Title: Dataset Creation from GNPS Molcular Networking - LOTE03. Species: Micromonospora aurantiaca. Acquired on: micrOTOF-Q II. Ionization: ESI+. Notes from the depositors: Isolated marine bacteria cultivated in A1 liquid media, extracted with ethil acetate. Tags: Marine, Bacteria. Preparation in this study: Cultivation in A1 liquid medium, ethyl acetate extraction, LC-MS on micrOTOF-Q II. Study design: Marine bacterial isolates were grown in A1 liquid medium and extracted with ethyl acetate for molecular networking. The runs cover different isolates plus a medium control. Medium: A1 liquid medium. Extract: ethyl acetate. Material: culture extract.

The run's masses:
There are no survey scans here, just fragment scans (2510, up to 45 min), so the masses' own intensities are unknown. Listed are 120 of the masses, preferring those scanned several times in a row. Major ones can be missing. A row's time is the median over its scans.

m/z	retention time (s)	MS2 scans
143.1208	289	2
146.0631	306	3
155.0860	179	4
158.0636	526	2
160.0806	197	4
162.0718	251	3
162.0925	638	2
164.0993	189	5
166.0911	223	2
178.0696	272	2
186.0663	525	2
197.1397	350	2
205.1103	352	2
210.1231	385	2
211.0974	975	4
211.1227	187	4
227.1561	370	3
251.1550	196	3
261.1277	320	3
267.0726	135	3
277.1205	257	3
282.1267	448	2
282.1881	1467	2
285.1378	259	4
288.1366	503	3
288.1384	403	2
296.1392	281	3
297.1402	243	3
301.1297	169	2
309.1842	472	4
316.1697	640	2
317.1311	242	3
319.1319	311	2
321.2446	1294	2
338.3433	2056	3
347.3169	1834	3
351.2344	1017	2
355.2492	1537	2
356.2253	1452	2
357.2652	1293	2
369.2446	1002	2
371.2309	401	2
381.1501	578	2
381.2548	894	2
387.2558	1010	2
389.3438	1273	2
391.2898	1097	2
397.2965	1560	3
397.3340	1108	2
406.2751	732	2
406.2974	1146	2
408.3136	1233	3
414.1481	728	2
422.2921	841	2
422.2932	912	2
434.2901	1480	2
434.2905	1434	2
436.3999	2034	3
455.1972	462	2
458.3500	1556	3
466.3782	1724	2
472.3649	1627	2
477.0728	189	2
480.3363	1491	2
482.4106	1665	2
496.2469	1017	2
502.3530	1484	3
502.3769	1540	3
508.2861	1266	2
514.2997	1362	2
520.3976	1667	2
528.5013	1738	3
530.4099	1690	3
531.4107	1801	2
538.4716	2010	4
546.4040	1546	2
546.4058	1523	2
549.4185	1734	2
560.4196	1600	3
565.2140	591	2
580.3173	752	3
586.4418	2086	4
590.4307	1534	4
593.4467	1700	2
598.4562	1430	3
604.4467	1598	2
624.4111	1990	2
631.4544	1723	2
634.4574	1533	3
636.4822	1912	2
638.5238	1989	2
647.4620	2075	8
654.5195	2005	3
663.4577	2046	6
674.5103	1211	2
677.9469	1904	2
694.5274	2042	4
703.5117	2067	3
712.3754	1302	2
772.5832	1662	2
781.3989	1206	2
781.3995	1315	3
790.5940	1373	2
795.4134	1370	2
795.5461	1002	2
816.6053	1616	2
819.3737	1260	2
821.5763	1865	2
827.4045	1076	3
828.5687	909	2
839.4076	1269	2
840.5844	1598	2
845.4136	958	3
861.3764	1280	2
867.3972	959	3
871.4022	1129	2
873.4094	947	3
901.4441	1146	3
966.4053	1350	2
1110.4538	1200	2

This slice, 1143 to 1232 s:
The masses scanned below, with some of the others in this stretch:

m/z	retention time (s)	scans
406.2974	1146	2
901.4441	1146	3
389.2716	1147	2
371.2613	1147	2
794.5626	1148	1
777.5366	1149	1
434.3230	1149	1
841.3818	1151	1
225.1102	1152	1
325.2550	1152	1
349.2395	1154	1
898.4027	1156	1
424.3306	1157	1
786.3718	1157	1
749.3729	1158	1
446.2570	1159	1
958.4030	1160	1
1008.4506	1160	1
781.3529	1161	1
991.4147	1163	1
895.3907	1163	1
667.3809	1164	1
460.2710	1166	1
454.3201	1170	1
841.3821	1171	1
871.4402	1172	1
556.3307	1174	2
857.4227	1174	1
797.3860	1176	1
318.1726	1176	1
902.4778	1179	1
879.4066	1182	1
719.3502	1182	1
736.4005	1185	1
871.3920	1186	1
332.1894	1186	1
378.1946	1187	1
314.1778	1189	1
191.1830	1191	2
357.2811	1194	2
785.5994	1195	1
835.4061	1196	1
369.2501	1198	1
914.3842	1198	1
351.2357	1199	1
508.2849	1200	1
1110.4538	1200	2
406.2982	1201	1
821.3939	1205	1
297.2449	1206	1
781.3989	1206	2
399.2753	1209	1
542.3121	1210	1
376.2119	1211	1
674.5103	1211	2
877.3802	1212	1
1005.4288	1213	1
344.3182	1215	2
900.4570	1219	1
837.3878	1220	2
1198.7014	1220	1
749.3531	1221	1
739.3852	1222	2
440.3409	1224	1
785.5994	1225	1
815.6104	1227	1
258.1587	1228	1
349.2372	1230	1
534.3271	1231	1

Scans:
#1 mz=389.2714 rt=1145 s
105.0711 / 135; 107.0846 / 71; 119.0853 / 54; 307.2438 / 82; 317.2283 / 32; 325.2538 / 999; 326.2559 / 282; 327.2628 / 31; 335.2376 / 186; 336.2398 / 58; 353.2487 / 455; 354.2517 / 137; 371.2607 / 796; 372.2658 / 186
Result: The ion is C24H37O4+. Confidence 1.00.
Peak assignments: 371.2607 C24H35O3+ (loss of H2O) | 353.2487 C24H33O2+ (loss of 2 H2O) | 335.2376 C24H31O+ (loss of 3 H2O) | 325.2538 C23H33O+ (loss of CH2O2 + H2O) | 307.2438 C23H31+ | 119.0853 C9H11+ | 107.0846 C8H11+ | 105.0711 C8H9+

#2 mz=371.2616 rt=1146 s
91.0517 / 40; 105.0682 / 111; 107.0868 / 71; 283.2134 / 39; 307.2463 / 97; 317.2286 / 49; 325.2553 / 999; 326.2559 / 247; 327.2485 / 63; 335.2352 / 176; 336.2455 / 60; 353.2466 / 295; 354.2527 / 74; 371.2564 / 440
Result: Best ion formula, uncertain: C24H35O3+. May be an in-source fragment. Confidence 0.82.
Peak assignments: 371.2564 C24H35O3+ (precursor) | 353.2466 C24H33O2+ (loss of H2O) | 335.2352 C24H31O+ (loss of 2 H2O) | 325.2553 C23H33O+ (loss of CH2O2) | 317.2286 C24H29+ (loss of 3 H2O) | 107.0868 C8H11+ | 105.0682 C8H9+

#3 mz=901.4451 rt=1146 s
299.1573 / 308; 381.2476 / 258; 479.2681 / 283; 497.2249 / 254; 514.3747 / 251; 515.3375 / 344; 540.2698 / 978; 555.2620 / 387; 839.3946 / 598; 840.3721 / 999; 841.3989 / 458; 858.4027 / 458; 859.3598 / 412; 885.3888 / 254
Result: No annotation.

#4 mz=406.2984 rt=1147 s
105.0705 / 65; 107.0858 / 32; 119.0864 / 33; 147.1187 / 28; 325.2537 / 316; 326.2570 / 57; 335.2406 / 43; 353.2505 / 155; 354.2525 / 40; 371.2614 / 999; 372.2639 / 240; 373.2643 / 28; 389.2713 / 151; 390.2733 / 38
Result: [M+NH4]+ of C24H36O4; best candidate, uncertain: 3,12-Diketocholanic acid, CC(CCC(=O)O)C1CCC2C3CCC4CC(=O)CCC4(C)C3CC(=O)C12C. Confidence 0.61. Class: Steroids and steroid derivatives.
Peak assignments: 389.2713 C24H37O4+ (loss of NH3) | 371.2614 C24H35O3+ (loss of H2O + NH3) | 353.2505 C24H33O2+ (loss of 2 H2O + NH3) | 335.2406 C24H31O+ | 325.2537 C23H33O+ | 105.0705 C8H9+
Possible structures for C24H36O4 [M+NH4]+ (probability): 0.61 3,12-Diketocholanic acid, CC(CCC(=O)O)C1CCC2C3CCC4CC(=O)CCC4(C)C3CC(=O)C12C | 0.07 3,7-Diketocholanic acid, CC(CCC(=O)O)C1CCC2C3C(=O)CC4CC(=O)CCC4(C)C3CCC12C | 0.03 7,12-Dioxo-5beta-cholan-24-oic acid, CC(CCC(=O)O)C1CCC2C3C(=O)CC4CCCCC4(C)C3CC(=O)C12C | 0.29 other

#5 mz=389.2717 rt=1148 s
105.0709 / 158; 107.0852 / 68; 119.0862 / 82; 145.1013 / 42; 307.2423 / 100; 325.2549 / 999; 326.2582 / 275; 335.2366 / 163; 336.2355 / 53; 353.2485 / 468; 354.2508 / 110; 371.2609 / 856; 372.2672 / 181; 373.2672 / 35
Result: The ion is C24H37O4+. Confidence 1.00. Class: Steroids and steroid derivatives.
Peak assignments: 371.2609 C24H35O3+ (loss of H2O) | 353.2485 C24H33O2+ (loss of 2 H2O) | 335.2366 C24H31O+ (loss of 3 H2O) | 325.2549 C23H33O+ (loss of CH2O2 + H2O) | 307.2423 C23H31+ | 145.1013 C11H13+ | 119.0862 C9H11+ | 107.0852 C8H11+ | 105.0709 C8H9+

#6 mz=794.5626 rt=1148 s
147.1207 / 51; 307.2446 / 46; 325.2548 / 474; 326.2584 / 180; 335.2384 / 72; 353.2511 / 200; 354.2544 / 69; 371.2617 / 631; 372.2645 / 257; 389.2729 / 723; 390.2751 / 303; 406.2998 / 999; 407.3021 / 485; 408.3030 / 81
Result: Comes out with scan 4, and the two masses fit one molecule, C24H36O4, as [M+NH4]+ there and [2M+NH4]+ here. [2M+NH4]+ of C24H36O4; best candidate, uncertain: 3,12-Diketocholanic acid, CC(CCC(=O)O)C1CCC2C3CCC4CC(=O)CCC4(C)C3CC(=O)C12C. This ion alone may not settle the call. Confidence 0.56.
Peak assignments: 406.2998 C24H40NO4+ | 335.2384 C24H31O+ | 325.2548 C23H33O+ | 307.2446 C23H31+

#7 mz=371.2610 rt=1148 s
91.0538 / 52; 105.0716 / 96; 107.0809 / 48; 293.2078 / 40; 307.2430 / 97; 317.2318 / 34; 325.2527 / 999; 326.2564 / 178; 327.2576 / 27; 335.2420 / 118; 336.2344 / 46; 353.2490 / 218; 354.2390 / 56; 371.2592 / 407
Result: Comes out with scan 4, and together they fit one molecule, C24H36O4, as [M+NH4]+ there and [M+H-H2O]+ here. That would make the ion C24H35O3+.
Peak assignments: 371.2592 C24H35O3+ (precursor) | 353.2490 C24H33O2+ (loss of H2O) | 325.2527 C23H33O+ (loss of CH2O2) | 307.2430 C23H31+ (loss of CH2O2 + H2O) | 105.0716 C8H9+ | 91.0538 C7H7+

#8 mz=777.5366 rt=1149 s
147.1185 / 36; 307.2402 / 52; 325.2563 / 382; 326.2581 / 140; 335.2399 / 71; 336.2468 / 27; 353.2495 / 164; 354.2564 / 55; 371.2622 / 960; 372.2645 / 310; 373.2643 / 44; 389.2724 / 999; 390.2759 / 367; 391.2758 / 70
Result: Comes out with scan 4, and the two masses fit one molecule, C24H36O4, as [M+NH4]+ there and [2M+H]+ here. The ion is then C48H73O8+.
Peak assignments: 389.2724 C24H37O4+ | 371.2622 C24H35O3+ | 353.2495 C24H33O2+ | 325.2563 C23H33O+ | 307.2402 C23H31+

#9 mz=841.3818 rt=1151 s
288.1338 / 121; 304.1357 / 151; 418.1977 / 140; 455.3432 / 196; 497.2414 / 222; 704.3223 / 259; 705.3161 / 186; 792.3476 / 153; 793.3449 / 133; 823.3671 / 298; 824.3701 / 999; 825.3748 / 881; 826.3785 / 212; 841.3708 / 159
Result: Precursor loses H2O to 823.3671.

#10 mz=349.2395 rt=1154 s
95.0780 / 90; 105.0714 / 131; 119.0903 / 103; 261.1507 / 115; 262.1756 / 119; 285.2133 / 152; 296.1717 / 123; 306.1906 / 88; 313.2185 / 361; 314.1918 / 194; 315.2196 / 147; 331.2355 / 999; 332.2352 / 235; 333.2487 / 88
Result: Precursor loses 2 H2O to 313.2185.

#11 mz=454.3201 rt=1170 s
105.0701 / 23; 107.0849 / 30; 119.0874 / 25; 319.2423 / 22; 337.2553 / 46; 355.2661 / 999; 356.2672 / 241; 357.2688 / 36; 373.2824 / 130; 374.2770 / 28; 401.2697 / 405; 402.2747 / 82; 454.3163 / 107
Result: Ion C25H44NO6+, likely [M+NH4]+ of C25H40O6; structure open. Confidence 0.97.
Peak assignments: 454.3163 C25H44NO6+ (precursor) | 401.2697 C25H37O4+ (loss of 2 H2O + NH3) | 355.2661 C24H35O2+
Possible structures for C25H40O6 [M+NH4]+ (probability): 0.08 CC(CCC(=O)O)C1CCC2C3C(O)CC4CC(OC=O)CCC4(C)C3CC(O)C12C (in silico) | 0.06 CC(CC(C(=O)O)C(=O)O)C1CCC2C3CCC4CC(O)CCC4(C)C3CC(O)C12C | 0.86 other

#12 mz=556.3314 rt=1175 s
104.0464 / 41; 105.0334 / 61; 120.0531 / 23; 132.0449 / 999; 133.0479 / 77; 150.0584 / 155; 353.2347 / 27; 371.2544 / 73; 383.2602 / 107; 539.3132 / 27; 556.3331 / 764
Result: Best ion formula, uncertain: C27H51NNaO7S+. This ion alone may not settle the call. Confidence 0.80.
Peak assignments: 556.3331 C27H51NNaO7S+ (precursor) | 150.0584 C5H12NO2S+ | 132.0449 C8H6NO+ | 105.0334 C7H5O+ | 104.0464 C5H7NNa+

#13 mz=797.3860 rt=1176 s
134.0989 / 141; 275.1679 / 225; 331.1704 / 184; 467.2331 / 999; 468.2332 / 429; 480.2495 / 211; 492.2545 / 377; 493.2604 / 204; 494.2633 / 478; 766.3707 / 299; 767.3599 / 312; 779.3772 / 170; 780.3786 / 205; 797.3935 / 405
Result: Precursor loses H2O to 779.3772.

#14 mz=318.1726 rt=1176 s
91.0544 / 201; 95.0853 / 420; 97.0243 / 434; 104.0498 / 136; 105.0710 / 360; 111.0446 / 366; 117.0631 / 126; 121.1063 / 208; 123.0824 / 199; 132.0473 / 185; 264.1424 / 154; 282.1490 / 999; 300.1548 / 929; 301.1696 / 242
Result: Best ion formula, uncertain: C18H24NO4+. Confidence 0.82.
Peak assignments: 282.1490 C18H20NO2+ (loss of 2 H2O) | 123.0824 C8H11O+ (loss of C10H13NO3) | 111.0446 C6H7O2+ | 105.0710 C8H9+ | 104.0498 C7H6N+ | 95.0853 C7H11+ | 91.0544 C7H7+

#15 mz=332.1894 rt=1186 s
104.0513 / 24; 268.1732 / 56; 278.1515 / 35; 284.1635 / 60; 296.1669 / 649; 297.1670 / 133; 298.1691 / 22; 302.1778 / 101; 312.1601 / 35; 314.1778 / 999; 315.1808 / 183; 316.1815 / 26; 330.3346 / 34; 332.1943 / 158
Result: The ion is C19H26NO4+. Confidence 0.98.
Peak assignments: 314.1778 C19H24NO3+ (loss of H2O) | 302.1778 C18H24NO3+ (loss of CH2O) | 296.1669 C19H22NO2+ (loss of 2 H2O) | 284.1635 C18H22NO2+ (loss of CH4O2)

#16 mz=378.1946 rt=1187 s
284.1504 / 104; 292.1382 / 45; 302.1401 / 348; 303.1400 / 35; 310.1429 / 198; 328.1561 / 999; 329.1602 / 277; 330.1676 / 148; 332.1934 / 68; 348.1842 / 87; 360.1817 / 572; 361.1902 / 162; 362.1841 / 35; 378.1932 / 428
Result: Best ion formula, uncertain: C20H28NO6+. Confidence 0.59.
Peak assignments: 378.1932 C20H28NO6+ (precursor) | 360.1817 C20H26NO5+ (loss of H2O) | 348.1842 C19H26NO5+ (loss of CH2O) | 330.1676 C19H24NO4+ (loss of CH4O2) | 328.1561 C19H22NO4+ | 310.1429 C19H20NO3+ | 302.1401 C17H20NO4+ (loss of C3H8O2) | 284.1504 C14H22NO5+ (loss of C6H6O)

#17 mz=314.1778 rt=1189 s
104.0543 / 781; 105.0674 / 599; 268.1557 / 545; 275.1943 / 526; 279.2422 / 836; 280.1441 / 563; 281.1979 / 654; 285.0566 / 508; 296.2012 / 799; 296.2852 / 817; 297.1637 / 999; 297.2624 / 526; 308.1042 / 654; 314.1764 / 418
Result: Best ion formula, uncertain: C19H24NO3+. This ion alone may not settle the call. Some main peaks are unassigned, so the spectrum may be mixed.

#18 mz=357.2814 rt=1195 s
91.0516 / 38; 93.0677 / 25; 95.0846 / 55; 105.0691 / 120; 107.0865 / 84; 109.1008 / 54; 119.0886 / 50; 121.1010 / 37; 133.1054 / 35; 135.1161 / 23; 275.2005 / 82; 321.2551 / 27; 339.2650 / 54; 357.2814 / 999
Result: Best ion formula, uncertain: C24H37O2+. Confidence 0.59.
Peak assignments: 357.2814 C24H37O2+ (precursor) | 339.2650 C24H35O+ (loss of H2O) | 321.2551 C24H33+ (loss of 2 H2O) | 275.2005 C18H27O2+ (loss of C6H10) | 135.1161 C10H15+ | 121.1010 C9H13+ | 109.1008 C8H13+ | 107.0865 C8H11+ | 105.0691 C8H9+ | 95.0846 C7H11+

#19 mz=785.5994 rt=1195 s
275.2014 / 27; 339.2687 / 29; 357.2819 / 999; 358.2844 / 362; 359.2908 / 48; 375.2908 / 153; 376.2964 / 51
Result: The ion is C48H81O8+. Confidence 1.00. Class: Steroids and steroid derivatives.
Peak assignments: 375.2908 C24H39O3+ | 359.2908 C24H39O2+ | 357.2819 C24H37O2+

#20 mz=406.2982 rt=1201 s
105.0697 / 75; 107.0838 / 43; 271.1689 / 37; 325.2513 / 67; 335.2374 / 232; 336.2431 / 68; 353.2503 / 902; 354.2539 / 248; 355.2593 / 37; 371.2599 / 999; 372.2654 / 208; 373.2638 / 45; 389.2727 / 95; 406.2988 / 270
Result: [M+NH4]+ of C24H36O4; best candidate, uncertain: 3,12-Diketocholanic acid, CC(CCC(=O)O)C1CCC2C3CCC4CC(=O)CCC4(C)C3CC(=O)C12C. Confidence 0.57.
Peak assignments: 406.2988 C24H40NO4+ (precursor) | 389.2727 C24H37O4+ (loss of NH3) | 371.2599 C24H35O3+ (loss of H2O + NH3) | 353.2503 C24H33O2+ (loss of 2 H2O + NH3) | 335.2374 C24H31O+ | 325.2513 C23H33O+ | 107.0838 C8H11+ | 105.0697 C8H9+
Possible structures for C24H36O4 [M+NH4]+ (probability): 0.57 3,12-Diketocholanic acid, CC(CCC(=O)O)C1CCC2C3CCC4CC(=O)CCC4(C)C3CC(=O)C12C | 0.04 3beta-Hydroxy-19-oxochol-5-en-24-oic Acid, CC(CCC(=O)O)C1CCC2C3CC=C4CC(O)CCC4(C=O)C3CCC12C | 0.04 CC(CCC(=O)O)C1CC(=O)C2=C3CCC4CC(O)CCC4(C)C3CCC21C | 0.35 other

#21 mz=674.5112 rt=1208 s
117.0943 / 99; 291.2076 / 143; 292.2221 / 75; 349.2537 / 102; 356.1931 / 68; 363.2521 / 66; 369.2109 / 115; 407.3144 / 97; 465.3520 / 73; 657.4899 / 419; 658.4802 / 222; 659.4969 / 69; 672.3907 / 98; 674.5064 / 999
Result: Unassigned.

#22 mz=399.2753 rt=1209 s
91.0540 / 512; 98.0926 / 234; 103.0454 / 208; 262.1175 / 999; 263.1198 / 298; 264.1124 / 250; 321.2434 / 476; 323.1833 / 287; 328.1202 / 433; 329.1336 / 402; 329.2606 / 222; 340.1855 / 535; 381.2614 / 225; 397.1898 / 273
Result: Precursor loses H2O to 381.2614.

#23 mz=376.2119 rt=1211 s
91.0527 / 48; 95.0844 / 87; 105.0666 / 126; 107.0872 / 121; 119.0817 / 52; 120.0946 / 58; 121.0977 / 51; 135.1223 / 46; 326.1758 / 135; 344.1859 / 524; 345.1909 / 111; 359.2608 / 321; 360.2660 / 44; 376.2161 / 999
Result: Precursor loses CH4O to 344.1859. By mass alone: 107.0872 C8H11+.

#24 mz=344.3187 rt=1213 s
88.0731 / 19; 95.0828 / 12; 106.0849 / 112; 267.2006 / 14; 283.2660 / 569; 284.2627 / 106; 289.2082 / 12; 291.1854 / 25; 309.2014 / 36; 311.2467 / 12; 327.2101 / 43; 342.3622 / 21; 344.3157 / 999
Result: Tentative formulas, best first: C20H42NO3+, score 0.20. By mass alone: 106.0849 C4H12NO2+.

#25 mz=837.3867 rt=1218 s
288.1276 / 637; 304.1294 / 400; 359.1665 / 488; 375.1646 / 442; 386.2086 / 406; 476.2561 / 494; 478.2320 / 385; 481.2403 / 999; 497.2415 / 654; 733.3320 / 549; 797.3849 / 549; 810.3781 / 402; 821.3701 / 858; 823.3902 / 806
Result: Precursor loses HCN to 810.3781.

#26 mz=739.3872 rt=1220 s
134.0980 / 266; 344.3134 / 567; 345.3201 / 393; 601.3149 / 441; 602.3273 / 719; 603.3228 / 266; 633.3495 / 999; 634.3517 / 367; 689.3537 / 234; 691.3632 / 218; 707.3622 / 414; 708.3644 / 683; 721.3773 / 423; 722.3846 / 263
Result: Precursor loses H2O to 721.3773, CH4O to 707.3622.

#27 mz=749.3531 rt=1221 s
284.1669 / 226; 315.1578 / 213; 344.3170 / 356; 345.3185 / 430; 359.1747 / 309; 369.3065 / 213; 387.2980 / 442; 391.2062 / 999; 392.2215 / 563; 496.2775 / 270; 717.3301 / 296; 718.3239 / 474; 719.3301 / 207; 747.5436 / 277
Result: Precursor loses CH4O to 717.3301.

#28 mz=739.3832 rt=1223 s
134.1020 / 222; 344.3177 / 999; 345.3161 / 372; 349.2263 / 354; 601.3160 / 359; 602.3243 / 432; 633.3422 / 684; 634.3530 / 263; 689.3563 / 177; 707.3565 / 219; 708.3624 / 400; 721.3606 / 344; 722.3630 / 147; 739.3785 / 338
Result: Precursor loses CH4O to 707.3565.

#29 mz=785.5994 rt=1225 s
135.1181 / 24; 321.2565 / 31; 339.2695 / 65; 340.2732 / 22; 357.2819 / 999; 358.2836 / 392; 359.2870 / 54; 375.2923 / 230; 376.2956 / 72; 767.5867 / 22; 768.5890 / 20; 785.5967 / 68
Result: The ion is C48H81O8+. Confidence 1.00.
Peak assignments: 785.5967 C48H81O8+ (precursor) | 375.2923 C24H39O3+ | 357.2819 C24H37O2+ | 339.2695 C24H35O+

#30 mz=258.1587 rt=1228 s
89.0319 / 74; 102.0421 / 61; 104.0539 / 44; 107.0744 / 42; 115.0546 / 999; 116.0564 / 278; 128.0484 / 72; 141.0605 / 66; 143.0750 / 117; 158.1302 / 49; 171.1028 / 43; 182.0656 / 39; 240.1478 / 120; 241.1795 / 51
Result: Tentative formulas, best first: C15H20N3O+, score 0.21. Precursor loses H2O to 240.1478.

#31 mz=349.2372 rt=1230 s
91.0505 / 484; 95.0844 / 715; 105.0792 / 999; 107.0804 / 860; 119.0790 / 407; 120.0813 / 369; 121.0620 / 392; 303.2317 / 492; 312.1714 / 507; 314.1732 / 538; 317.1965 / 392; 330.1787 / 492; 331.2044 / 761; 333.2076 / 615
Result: Tentative formulas, best first: C17H29N6O2+, score 0.18. Precursor loses CH2O2 to 303.2317. By mass alone: 107.0804 C3H11N2O2+.

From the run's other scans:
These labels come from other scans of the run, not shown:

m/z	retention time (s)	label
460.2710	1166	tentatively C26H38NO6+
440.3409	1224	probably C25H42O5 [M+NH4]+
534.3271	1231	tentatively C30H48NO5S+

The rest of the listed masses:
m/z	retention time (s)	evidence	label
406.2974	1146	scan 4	tentatively 3,12-Diketocholanic acid, C24H36O4 [M+NH4]+
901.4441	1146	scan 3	unlabelled
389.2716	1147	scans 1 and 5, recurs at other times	C24H37O4+ (perhaps background, or a peak's tail)
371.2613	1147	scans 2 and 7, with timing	probably [M+H-H2O]+ of the molecule that gives 406.2974 (tentatively 3,12-Diketocholanic acid)
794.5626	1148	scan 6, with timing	probably [2M+NH4]+ of the molecule that gives 406.2974 (tentatively 3,12-Diketocholanic acid)
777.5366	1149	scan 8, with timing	probably [2M+H]+ of the molecule that gives 406.2974 (tentatively 3,12-Diketocholanic acid)
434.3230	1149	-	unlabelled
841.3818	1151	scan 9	unlabelled
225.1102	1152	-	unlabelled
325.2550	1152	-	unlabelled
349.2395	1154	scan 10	unlabelled
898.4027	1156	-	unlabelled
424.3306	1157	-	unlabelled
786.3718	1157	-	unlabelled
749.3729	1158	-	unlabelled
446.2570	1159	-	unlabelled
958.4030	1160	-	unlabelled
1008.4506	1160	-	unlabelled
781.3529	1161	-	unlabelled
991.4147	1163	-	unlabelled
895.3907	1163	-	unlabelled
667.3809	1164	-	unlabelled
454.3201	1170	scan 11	probably C25H40O6 [M+NH4]+
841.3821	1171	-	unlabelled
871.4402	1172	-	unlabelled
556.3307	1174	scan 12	tentatively C27H51NNaO7S+
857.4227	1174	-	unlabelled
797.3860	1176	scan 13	unlabelled
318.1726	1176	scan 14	tentatively C18H24NO4+
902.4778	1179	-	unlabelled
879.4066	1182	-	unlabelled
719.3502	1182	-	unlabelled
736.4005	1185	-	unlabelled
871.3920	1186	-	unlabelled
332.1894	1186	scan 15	C19H26NO4+
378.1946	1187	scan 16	tentatively C20H28NO6+
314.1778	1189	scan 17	tentatively C19H24NO3+ (the spectrum may be mixed)
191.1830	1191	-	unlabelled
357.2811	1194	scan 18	tentatively C24H37O2+
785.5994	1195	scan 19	C48H81O8+
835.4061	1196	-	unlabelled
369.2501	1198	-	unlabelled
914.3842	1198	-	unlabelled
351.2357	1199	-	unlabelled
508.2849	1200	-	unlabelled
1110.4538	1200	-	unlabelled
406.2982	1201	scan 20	tentatively 3,12-Diketocholanic acid, C24H36O4 [M+NH4]+
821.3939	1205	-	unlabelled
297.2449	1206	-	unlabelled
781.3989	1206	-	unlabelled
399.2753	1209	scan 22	unlabelled
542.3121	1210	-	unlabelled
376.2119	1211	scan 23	unlabelled
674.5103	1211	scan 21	unlabelled
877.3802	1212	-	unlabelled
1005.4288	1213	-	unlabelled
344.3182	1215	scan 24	unlabelled
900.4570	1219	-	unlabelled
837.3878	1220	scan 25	unlabelled
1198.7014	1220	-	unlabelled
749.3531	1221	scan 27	unlabelled
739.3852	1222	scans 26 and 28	unlabelled
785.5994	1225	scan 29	C48H81O8+
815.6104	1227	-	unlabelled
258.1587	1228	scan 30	unlabelled
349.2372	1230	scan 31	unlabelled

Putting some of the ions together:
- At 1146 s, 4 masses probably come from one molecule, tentatively 3,12-Diketocholanic acid (C24H36O4): 406.2974 [M+NH4]+, 371.2613 [M+H-H2O]+, 777.5366 [2M+H]+ and 794.5626 [2M+NH4]+.